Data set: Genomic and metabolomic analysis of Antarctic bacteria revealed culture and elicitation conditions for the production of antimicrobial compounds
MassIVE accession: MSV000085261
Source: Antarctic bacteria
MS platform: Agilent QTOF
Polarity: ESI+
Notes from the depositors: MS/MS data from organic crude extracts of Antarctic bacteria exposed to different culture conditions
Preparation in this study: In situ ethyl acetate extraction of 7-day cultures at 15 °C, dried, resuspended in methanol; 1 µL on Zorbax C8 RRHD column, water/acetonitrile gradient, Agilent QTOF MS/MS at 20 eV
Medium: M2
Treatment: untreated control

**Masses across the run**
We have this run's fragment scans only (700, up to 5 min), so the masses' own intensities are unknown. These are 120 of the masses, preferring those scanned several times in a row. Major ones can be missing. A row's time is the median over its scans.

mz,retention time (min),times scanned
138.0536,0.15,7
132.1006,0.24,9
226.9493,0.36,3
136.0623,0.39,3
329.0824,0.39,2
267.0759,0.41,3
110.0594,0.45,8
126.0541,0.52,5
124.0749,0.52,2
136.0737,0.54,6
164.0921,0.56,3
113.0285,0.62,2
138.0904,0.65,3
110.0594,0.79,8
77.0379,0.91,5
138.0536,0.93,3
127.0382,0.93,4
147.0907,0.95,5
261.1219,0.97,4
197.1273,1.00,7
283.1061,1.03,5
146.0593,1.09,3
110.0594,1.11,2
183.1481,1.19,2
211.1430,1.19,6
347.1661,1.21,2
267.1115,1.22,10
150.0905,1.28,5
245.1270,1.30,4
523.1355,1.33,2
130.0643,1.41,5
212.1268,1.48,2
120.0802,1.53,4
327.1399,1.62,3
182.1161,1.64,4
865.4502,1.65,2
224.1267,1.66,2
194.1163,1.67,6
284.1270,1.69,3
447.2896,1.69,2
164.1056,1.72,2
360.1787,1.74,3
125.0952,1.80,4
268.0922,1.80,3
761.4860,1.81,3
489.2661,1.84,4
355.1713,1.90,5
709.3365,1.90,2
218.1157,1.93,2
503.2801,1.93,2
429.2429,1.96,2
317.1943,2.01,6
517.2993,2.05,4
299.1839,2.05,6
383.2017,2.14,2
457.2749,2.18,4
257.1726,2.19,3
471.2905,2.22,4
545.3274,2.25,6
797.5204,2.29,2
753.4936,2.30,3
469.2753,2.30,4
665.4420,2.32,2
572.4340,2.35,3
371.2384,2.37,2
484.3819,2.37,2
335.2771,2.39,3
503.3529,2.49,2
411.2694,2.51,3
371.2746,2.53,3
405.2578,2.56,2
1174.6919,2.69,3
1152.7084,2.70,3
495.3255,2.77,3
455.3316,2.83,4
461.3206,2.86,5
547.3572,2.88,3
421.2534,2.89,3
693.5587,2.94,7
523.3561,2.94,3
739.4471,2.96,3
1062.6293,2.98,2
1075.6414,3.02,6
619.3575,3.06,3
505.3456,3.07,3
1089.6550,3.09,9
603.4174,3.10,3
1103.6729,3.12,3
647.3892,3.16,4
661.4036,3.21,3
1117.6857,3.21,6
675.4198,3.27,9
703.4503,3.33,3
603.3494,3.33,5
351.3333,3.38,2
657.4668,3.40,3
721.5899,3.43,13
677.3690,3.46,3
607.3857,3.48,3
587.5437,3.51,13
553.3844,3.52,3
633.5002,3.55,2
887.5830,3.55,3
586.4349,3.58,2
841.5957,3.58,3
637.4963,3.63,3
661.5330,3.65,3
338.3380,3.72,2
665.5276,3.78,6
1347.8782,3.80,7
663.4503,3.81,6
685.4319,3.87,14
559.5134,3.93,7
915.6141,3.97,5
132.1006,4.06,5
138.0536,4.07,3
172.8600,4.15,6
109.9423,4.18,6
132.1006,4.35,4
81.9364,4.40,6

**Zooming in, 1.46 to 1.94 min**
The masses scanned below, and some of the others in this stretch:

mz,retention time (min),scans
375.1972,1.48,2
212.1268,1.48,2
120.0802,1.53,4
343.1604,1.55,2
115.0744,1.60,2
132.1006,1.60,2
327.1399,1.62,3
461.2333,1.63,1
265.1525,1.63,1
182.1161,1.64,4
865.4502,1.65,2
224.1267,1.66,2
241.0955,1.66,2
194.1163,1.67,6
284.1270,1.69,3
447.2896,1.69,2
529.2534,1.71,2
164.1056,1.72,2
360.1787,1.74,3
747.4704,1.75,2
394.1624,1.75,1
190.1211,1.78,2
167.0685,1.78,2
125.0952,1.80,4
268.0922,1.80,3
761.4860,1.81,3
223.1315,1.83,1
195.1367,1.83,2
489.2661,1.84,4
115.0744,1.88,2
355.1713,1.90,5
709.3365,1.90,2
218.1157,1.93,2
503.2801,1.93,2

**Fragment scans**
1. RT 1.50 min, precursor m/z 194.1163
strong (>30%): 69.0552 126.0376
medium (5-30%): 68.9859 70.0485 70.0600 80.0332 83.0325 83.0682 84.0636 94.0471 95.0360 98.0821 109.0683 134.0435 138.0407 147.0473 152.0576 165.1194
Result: Ion formula C11H16NO2+; adduct and structure open. A better scan would help confirm this. Much of the strong signal is not assigned to this ion.

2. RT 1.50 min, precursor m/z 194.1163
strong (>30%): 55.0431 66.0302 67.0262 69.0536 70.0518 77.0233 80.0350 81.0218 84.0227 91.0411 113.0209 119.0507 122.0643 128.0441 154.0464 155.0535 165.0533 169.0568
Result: Tentative composition C11H16NO2+. Much of the strong signal is not assigned to this ion.

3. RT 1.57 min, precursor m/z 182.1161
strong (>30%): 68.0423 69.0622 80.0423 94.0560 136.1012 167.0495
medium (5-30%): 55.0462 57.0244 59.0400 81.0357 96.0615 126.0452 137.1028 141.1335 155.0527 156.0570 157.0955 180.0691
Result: Tentative composition C10H16NO2+. A better scan would help confirm this. Much of the strong signal is not assigned to this ion.

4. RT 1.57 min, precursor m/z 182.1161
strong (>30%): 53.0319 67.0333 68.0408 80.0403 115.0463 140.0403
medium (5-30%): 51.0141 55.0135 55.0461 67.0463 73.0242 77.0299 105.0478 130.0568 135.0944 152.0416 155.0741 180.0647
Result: Tentative composition C10H16NO2+. Much of the strong signal is not assigned to this ion.

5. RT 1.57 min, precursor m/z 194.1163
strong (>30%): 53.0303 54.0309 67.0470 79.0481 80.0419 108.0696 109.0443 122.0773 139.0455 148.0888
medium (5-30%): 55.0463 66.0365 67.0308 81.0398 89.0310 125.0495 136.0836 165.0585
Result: Tentative composition C11H16NO2+. A better scan would help confirm this. Much of the strong signal is not assigned to this ion.

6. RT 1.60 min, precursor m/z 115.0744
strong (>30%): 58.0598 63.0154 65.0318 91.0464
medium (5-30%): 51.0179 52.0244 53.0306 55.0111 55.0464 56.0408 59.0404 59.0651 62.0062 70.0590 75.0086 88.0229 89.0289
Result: Ion formula C6H11O2+; adduct and structure open. A better scan would help confirm this. Much of the strong signal is not assigned to this ion.

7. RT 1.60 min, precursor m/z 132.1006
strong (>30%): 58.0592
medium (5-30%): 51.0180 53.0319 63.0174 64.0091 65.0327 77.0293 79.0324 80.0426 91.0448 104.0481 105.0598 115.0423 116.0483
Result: Tentative composition C6H14NO2+. A better scan would help confirm this. Much of the strong signal is not assigned to this ion.

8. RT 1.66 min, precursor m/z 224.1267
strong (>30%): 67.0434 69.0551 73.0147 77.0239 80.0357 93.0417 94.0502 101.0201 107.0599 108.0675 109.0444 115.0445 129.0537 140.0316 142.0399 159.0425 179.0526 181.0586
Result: Formula candidates: C12H18NO3+ 0.41.

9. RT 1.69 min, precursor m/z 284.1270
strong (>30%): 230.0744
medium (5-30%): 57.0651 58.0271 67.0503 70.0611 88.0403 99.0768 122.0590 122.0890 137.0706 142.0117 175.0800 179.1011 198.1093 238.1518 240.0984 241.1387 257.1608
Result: By mass alone: 88.0403 C3H6NO2+, 58.0271 C2H4NO+.

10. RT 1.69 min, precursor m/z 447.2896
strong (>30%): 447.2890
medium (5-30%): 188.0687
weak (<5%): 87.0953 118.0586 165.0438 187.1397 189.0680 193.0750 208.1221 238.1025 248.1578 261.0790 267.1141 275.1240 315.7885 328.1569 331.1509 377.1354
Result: Ion formula C21H44NaO8+; adduct and structure open. This ion alone may not settle the call.

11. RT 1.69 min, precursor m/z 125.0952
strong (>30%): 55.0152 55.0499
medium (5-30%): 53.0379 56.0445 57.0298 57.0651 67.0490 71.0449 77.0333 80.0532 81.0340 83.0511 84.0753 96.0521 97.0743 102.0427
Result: Tentative composition C8H13O+. Much of the strong signal is not assigned to this ion.

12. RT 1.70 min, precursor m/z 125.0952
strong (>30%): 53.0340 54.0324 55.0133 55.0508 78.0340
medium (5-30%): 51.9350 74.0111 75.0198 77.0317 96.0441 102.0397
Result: Tentative composition C8H13O+. Much of the strong signal is not assigned to this ion.

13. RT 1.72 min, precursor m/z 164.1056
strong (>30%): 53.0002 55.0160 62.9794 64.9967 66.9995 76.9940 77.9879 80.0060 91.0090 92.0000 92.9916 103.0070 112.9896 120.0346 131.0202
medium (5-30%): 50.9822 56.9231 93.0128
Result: Tentative composition C10H14NO+. A better scan would help confirm this. Much of the strong signal is not assigned to this ion.

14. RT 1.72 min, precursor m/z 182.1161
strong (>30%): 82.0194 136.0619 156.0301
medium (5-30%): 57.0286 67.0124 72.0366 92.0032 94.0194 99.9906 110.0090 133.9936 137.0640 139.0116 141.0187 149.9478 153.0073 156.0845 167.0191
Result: Tentative composition C10H16NO2+. A better scan would help confirm this. Much of the strong signal is not assigned to this ion.

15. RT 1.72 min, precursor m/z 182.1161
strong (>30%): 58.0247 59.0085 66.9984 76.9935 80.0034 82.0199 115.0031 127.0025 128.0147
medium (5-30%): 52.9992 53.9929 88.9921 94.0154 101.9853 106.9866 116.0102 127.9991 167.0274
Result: Tentative composition C10H16NO2+. A better scan would help confirm this. Much of the strong signal is not assigned to this ion.

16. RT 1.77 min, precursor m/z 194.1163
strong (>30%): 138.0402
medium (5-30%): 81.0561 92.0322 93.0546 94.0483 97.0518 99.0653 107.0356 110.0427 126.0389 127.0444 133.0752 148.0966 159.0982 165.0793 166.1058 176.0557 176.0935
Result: Ion formula C11H16NO2+; adduct and structure open. A better scan would help confirm this. Much of the strong signal is not assigned to this ion.

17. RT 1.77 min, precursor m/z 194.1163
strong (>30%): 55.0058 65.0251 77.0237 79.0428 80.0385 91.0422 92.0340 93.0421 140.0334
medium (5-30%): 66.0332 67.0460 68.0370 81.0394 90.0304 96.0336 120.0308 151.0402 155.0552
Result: Tentative composition C11H16NO2+. Much of the strong signal is not assigned to this ion.

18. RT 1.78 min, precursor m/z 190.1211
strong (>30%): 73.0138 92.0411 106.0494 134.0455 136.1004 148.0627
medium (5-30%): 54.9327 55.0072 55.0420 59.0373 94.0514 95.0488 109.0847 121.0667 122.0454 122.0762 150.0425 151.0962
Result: Tentative composition C12H16NO+. A better scan would help confirm this. Much of the strong signal is not assigned to this ion.

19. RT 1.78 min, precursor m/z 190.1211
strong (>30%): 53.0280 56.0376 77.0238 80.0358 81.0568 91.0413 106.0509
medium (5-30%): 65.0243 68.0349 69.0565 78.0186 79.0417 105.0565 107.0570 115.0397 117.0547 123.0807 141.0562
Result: Tentative composition C12H16NO+. A better scan would help confirm this. Much of the strong signal is not assigned to this ion.

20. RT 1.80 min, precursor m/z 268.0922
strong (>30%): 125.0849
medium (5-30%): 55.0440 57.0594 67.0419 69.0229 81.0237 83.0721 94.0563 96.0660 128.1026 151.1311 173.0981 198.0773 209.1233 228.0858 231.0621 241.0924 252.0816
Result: Tentative composition C14H15NNaO3+. This ion alone may not settle the call.

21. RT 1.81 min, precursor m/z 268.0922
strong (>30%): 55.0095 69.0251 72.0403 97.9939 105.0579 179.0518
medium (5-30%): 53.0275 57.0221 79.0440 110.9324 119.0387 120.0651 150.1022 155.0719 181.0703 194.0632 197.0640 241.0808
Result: Tentative composition C14H15NNaO3+. This ion alone may not settle the call. Much of the strong signal is not assigned to this ion.

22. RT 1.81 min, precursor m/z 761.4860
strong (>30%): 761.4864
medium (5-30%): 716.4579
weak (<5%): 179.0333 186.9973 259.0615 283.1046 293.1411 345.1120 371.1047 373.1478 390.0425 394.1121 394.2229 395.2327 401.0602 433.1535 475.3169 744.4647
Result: Precursor loses NH3 to 744.4647.

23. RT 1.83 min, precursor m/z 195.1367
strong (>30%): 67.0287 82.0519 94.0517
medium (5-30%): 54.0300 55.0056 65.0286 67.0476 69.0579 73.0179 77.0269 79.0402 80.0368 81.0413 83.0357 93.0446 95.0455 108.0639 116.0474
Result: Not annotated.

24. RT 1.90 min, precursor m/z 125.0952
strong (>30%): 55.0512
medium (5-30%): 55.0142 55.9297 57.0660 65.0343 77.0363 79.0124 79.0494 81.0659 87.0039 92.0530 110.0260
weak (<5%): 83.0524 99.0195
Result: Tentative composition C8H13O+. Much of the strong signal is not assigned to this ion.

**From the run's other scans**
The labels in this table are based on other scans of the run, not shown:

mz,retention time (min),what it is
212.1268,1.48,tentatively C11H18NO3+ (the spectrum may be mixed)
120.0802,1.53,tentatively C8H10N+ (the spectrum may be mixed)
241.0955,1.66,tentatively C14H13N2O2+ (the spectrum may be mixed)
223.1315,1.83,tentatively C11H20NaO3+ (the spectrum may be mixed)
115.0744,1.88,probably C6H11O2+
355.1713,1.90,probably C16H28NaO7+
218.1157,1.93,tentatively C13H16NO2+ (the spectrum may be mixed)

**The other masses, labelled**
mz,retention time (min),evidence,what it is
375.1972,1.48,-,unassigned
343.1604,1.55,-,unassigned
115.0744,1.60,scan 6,probably C6H11O2+ (the spectrum may be mixed)
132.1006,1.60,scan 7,tentatively C6H14NO2+ (the spectrum may be mixed)
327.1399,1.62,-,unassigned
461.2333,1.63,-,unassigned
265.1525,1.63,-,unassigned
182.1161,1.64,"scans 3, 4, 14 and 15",tentatively C10H16NO2+ (the spectrum may be mixed)
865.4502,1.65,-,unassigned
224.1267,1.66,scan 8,unassigned
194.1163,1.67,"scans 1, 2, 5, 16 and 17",probably C11H16NO2+ (the spectrum may be mixed)
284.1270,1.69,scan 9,unassigned
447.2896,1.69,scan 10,probably C21H44NaO8+
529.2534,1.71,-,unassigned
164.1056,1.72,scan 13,tentatively C10H14NO+ (the spectrum may be mixed)
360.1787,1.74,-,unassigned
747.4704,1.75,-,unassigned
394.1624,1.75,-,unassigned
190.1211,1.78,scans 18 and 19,tentatively C12H16NO+ (the spectrum may be mixed)
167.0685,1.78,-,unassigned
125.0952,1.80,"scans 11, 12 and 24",tentatively C8H13O+ (the spectrum may be mixed)
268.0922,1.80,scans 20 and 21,tentatively C14H15NNaO3+
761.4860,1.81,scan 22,unassigned
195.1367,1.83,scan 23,unassigned
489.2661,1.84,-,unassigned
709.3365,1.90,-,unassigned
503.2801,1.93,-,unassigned